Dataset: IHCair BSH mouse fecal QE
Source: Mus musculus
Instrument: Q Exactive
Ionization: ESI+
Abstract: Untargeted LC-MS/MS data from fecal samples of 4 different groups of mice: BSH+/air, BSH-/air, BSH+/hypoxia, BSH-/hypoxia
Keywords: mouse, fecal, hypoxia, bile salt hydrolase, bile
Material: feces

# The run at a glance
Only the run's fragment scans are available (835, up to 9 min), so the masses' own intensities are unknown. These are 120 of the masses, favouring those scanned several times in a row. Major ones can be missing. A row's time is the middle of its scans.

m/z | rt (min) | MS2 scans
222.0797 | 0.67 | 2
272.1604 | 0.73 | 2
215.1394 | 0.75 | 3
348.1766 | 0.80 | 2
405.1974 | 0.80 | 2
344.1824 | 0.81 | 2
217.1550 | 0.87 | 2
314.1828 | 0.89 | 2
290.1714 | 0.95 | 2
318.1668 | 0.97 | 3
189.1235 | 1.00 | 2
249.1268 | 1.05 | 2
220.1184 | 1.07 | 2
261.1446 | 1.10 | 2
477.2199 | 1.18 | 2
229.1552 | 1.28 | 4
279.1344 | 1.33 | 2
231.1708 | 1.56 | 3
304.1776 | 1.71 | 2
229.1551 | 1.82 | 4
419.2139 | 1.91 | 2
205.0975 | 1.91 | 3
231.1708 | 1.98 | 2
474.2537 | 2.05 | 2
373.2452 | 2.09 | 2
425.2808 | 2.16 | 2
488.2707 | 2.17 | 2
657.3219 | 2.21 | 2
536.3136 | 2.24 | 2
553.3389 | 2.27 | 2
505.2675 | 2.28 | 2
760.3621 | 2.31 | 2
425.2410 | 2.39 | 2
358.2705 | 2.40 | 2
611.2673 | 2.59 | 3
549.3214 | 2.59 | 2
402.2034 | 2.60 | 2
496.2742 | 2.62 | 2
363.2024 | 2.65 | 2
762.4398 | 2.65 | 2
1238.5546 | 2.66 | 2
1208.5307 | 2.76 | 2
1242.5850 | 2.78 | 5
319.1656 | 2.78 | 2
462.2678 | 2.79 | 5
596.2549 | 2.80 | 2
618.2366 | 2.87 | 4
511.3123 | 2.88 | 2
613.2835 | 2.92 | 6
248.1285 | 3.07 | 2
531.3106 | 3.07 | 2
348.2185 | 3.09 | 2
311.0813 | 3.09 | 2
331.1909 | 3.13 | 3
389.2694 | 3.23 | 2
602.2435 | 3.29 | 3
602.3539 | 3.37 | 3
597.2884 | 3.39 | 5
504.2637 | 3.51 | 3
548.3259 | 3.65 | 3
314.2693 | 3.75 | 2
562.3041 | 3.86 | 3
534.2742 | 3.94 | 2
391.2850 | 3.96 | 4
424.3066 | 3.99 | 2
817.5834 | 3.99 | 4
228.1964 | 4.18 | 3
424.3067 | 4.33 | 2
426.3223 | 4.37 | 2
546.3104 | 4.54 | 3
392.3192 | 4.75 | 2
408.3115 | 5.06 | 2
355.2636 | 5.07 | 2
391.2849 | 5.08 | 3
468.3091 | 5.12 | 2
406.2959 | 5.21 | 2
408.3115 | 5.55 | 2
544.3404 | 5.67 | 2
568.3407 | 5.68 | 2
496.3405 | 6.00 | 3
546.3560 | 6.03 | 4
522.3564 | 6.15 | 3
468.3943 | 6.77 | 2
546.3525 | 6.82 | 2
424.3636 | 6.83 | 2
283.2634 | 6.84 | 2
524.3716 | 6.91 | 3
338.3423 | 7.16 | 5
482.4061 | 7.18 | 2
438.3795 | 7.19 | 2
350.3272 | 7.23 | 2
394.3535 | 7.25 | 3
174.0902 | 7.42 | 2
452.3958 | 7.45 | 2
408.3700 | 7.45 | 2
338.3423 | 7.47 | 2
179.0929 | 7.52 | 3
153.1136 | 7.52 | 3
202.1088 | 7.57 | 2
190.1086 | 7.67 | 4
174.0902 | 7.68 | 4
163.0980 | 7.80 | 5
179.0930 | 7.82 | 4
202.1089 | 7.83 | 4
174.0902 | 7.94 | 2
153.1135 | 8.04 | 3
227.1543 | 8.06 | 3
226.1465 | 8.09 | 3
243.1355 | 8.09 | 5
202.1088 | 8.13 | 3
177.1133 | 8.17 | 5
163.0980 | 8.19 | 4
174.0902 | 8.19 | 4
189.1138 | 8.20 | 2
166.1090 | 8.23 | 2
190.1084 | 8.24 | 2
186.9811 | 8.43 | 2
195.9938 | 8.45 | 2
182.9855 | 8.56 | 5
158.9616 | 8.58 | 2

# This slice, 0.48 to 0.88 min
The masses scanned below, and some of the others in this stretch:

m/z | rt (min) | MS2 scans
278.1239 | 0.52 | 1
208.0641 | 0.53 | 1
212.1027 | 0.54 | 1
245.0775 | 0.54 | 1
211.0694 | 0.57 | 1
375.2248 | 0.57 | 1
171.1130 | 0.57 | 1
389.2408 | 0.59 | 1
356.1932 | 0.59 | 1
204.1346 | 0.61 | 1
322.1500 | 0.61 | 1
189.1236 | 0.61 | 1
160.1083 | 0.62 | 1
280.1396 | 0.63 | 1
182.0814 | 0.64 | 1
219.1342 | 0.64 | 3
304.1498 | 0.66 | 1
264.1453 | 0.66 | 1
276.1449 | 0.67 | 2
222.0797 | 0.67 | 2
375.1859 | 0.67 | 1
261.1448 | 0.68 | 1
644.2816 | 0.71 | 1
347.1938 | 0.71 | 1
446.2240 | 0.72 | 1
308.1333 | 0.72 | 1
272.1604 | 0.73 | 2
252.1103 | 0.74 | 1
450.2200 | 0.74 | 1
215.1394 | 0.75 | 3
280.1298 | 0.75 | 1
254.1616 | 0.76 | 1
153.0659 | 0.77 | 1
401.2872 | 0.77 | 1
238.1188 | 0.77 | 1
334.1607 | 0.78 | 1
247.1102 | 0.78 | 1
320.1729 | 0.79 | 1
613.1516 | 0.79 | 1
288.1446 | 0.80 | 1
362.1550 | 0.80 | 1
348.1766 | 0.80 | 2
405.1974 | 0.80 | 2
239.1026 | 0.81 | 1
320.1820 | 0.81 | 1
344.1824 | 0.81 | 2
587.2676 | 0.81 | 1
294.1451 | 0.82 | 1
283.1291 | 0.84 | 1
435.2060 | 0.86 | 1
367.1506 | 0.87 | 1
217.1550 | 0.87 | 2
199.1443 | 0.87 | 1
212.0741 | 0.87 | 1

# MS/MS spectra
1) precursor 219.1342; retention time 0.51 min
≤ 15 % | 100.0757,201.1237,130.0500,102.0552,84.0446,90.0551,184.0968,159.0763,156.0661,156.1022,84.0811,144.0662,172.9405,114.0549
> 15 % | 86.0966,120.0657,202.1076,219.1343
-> C9H19N2O4+; most likely C9H18N2O4 as [M+H]+. No structure assigned.

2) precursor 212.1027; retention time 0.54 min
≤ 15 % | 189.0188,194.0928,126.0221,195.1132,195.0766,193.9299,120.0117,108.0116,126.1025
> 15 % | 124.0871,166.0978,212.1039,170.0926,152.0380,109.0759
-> C9H14N3O3+; most likely C9H13N3O3 as [M+H]+. No structure assigned. Class: Carboxylic acids and derivatives.
Structure candidates for C9H13N3O3 [M+H]+, most likely first:
N-Acetyl-1-methyl-histidine, CC(=O)NC(Cc1cn(C)cn1)C(=O)O (0.34)
N-Acetyl-3-methylhistidine, CC(=O)NC(Cc1cncn1C)C(=O)O (0.04)
other (0.62)

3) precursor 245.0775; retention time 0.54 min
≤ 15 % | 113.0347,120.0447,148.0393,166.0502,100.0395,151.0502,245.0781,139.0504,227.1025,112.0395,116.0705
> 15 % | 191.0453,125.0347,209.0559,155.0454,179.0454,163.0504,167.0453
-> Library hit: Pseudouridine; C9H12N2O6; [M+H]+; OCC1OC(c2cnc(O)nc2O)C(O)C1O.

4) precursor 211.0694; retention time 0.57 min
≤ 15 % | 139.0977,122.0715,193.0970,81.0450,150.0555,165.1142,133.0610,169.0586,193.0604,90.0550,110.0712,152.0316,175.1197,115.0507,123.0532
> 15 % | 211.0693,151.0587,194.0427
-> Mass differences fit NH3 to 194.0427, C2H2O to 169.0586. Composition C7H12N2NaO4+; not identified further. This ion alone may not settle the call.

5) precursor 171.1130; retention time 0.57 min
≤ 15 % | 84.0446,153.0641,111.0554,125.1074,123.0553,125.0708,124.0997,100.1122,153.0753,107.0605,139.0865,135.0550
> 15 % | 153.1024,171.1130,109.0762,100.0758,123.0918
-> Composition C8H15N2O2+; not identified further.

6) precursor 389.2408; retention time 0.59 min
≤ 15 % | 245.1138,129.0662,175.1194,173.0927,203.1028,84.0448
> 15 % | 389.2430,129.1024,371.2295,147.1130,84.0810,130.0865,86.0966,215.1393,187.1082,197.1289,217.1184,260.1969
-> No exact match. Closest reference: glutaminylleucyllysine, CC(C)CC(NC(=O)C(N)CCC(N)=O)C(=O)NC(CCCCN)C(=O)O ([M+H]+ 388.2554), shifted by +0.9840 (+O -HN). Likely C17H32N4O6, observed as [M+H]+. The scaffold is a hypothesis.

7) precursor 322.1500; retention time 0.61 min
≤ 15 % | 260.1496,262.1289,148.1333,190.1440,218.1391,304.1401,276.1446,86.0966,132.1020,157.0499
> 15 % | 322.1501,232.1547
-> Tentative composition C13H24NO8+.
Structure candidates for C13H23NO8 [M+H]+, most likely first:
CN(C)CCCOCCOC(=O)CC(O)(CC(=O)O)C(=O)O (in silico) (0.14)
other (0.86)

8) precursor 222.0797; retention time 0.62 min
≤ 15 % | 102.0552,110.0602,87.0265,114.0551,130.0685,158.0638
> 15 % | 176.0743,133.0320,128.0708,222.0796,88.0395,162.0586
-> C8H16NO4S+; most likely C8H15NO4S as [M+H]+. No structure assigned.
Structure candidates for C8H15NO4S [M+H]+, most likely first:
2-(1-carboxyethylamino)-4-methylsulfanylbutanoic acid, CSCCC(NC(C)C(=O)O)C(=O)O (0.50)
other (0.50)

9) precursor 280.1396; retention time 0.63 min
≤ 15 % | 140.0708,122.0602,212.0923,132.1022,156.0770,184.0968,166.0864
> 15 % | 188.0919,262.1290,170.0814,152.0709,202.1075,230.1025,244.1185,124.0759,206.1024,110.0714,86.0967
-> C11H22NO7+; most likely C11H21NO7 as [M+H]+. No structure assigned.

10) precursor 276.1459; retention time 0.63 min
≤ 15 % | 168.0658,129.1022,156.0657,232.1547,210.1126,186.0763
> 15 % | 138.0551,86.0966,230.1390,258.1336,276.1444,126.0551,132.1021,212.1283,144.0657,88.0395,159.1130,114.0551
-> Composition C12H22NO6+; not identified further.
Structure candidates for C12H23NO7 [M+H-H2O]+, most likely first:
CC(C)CC(NC(C=O)C(O)C(O)C(O)CO)C(=O)O (0.24)
CC(C)CC(NCC(=O)C(O)C(O)C(O)CO)C(=O)O (0.06)
other (0.70)

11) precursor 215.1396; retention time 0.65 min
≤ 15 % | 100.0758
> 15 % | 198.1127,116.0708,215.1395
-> Composition C10H19N2O3+; not identified further.

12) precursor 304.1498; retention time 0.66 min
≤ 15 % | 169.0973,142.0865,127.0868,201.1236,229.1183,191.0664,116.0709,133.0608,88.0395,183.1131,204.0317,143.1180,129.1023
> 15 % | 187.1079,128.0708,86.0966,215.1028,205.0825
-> C12H22N3O6+; most likely C12H21N3O6 as [M+H]+. No structure assigned.

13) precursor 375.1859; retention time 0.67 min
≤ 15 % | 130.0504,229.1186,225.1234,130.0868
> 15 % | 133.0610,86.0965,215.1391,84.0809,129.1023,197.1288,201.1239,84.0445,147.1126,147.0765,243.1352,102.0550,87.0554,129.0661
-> C15H27N4O7+; most likely C15H26N4O7 as [M+H]+. No structure assigned.
Structure candidates for C15H26N4O7 [M+H]+, most likely first:
Glu-Leu-Asn, CC(C)CC(NC(=O)C(N)CCC(=O)O)C(=O)NC(CC(N)=O)C(=O)O (0.10)
Glu-Ile-Asn, CCC(C)C(NC(=O)C(N)CCC(=O)O)C(=O)NC(CC(N)=O)C(=O)O (0.06)
other (0.84)

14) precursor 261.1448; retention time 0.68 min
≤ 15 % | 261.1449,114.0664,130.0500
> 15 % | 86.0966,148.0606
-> Likely Leu-Glu, CC(C)CC(N)C(=O)NC(CCC(=O)O)C(=O)O or a close isomer (C11H20N2O5, [M+H]+). Class: Carboxylic acids and derivatives.

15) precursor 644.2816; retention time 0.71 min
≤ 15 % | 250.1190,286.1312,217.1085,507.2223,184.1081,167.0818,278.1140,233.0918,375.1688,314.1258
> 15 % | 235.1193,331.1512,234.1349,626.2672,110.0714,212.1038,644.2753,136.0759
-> Formula only (level 4): C34H35F2N7O4, [M+H]+.

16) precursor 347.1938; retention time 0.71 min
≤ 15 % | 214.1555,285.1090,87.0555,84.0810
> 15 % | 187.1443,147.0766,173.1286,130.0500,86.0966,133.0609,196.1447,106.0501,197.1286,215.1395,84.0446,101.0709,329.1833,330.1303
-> Mass differences fit H2O to 329.1833. Fragments with one fitting formula: 173.1286 C8H17N2O2+, 147.0766 C5H11N2O3+, 130.0500 C5H8NO3+, 106.0501 C3H8NO3+, 86.0966 C5H12N+. Commonly read as 86.0966 (leucine or isoleucine immonium), though other structures fit. Formula candidates: C14H27N4O6+, score 0.57. If right, neutral C14H26N4O6, [M+H]+.

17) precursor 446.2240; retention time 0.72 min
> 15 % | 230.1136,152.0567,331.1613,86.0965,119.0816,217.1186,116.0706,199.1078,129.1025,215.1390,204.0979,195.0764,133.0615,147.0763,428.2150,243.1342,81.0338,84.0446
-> C18H32N5O8+; most likely C18H31N5O8 as [M+H]+. No structure assigned. Class: Carboxylic acids and derivatives.
Structure candidates for C18H31N5O8 [M+H]+, most likely first:
CC(O)C(N)C(=O)NC(CCC(N)=O)C(=O)NC(C(=O)N1CCCC1C(=O)O)C(C)O (in silico) (0.19)
other (0.81)

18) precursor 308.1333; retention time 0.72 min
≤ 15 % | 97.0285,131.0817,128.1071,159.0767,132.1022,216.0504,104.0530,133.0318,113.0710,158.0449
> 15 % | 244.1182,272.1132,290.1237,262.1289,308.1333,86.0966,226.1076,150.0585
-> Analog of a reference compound (CC(C)CC(NC(C=O)C(O)C(O)C(O)CO)C(=O)O); mass difference +13.9793, +O -H2. Likely C12H21NO8, observed as [M+H]+. The scaffold is a hypothesis.

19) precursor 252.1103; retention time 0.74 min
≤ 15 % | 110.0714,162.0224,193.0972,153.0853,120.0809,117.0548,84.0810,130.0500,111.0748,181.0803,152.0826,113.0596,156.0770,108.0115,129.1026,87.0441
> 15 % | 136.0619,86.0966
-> Tentative composition C10H14N5O3+.
Structure candidates for C10H13N5O3 [M+H]+, most likely first:
Deoxyadenosine, Nc1ncnc2c1ncn2C1CC(O)C(CO)O1 (0.07)
cordycepin, Nc1ncnc2c1ncn2C1OC(CO)CC1O (0.04)
other (0.89)

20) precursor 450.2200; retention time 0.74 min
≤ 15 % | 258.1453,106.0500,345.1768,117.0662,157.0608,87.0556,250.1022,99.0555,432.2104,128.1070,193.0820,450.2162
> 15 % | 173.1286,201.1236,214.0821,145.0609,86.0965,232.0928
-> C17H32N5O9+; most likely C17H31N5O9 as [M+H]+. No structure assigned. Class: Polypeptides.
Structure candidates for C17H31N5O9 [M+H]+, most likely first:
CCC(C)C(N)C(=O)NC(CO)C(=O)NCC(=O)NC(CO)C(=O)NC(CO)C(=O)O (0.08)
CC(C)CC(NC(=O)C(N)CO)C(=O)NCC(=O)NC(CO)C(=O)NC(CO)C(=O)O (in silico) (0.08)
other (0.84)

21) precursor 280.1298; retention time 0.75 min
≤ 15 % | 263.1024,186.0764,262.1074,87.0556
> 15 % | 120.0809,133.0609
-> Composition C13H18N3O4+; not identified further.

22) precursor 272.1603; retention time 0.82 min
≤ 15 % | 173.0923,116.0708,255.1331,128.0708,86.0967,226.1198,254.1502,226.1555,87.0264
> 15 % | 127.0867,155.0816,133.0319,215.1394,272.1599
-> C12H22N3O4+; most likely C12H21N3O4 as [M+H]+. No structure assigned. Class: Polypeptides.
Structure candidates for C12H21N3O4 [M+H]+, most likely first:
Gly-Pro-Val, CC(C)C(NC(=O)C1CCCN1C(=O)CN)C(=O)O (0.58)
other (0.42)

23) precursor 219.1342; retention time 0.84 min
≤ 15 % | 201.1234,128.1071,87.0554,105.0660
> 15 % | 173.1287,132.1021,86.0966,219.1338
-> Level 2: Serylleucine | C9H18N2O4 | [M+H]+ | CC(C)CC(NC(=O)C(N)CO)C(=O)O A positional isomer or stereoisomer could give the same spectrum.

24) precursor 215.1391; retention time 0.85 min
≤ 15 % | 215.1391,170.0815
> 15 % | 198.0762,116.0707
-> Composition C10H19N2O3+; not identified further. Some main peaks are unassigned, so the spectrum may be mixed.

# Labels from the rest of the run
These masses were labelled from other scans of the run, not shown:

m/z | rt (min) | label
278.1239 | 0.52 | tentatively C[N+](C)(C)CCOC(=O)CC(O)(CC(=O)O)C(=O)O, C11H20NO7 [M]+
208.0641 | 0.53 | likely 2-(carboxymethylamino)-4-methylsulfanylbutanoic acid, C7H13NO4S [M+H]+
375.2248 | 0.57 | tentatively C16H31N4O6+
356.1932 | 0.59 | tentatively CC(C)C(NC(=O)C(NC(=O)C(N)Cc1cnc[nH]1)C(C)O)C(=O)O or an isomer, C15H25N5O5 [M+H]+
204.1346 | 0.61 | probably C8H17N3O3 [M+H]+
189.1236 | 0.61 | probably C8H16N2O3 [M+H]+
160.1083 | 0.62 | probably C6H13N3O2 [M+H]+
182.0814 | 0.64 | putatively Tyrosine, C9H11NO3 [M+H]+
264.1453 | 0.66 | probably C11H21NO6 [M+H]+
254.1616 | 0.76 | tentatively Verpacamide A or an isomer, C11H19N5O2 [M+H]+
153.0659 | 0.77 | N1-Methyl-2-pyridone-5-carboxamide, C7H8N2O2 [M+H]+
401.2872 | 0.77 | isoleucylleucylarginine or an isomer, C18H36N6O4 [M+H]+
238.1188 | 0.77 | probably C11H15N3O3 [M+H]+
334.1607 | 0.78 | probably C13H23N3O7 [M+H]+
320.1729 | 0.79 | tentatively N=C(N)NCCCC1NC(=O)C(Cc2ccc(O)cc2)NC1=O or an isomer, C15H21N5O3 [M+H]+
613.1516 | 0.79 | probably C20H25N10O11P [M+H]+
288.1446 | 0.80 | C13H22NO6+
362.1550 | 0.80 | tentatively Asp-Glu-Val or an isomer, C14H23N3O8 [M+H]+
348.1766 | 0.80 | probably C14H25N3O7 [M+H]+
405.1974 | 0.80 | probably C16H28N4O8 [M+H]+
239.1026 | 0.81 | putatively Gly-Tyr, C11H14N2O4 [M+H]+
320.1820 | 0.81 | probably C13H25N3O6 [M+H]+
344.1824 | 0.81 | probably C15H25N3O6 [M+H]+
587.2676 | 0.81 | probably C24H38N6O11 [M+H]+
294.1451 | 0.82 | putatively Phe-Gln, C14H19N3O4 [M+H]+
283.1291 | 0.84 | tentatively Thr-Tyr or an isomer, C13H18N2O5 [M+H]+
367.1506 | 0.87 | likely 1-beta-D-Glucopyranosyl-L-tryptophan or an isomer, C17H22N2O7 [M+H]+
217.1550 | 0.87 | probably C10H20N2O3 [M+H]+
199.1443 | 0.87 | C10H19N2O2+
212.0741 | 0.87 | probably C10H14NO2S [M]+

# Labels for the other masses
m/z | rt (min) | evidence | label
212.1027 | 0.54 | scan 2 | probably C9H13N3O3 [M+H]+
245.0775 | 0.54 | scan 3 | putatively Pseudouridine, C9H12N2O6 [M+H]+
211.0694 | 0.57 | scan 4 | probably C7H12N2NaO4+
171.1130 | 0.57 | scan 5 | C8H15N2O2+
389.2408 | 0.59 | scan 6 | probably C17H32N4O6 [M+H]+
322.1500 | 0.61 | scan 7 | tentatively C13H24NO8+
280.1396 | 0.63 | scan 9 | probably C11H21NO7 [M+H]+
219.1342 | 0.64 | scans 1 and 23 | putatively Serylleucine or an isomer, C9H18N2O4 [M+H]+
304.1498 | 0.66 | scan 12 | probably C12H21N3O6 [M+H]+
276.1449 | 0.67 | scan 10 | C12H22NO6+
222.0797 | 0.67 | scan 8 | probably C8H15NO4S [M+H]+
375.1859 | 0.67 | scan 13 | probably C15H26N4O7 [M+H]+
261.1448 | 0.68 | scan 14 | likely Leu-Glu or an isomer, C11H20N2O5 [M+H]+
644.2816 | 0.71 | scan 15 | probably C34H35F2N7O4 [M+H]+
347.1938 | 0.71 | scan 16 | unknown
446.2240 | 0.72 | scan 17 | probably C18H31N5O8 [M+H]+
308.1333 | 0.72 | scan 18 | probably C12H21NO8 [M+H]+
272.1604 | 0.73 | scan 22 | probably C12H21N3O4 [M+H]+
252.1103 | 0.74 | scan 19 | tentatively C10H14N5O3+
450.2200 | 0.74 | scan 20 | probably C17H31N5O9 [M+H]+
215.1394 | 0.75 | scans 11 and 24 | C10H19N2O3+
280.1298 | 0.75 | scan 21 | C13H18N3O4+
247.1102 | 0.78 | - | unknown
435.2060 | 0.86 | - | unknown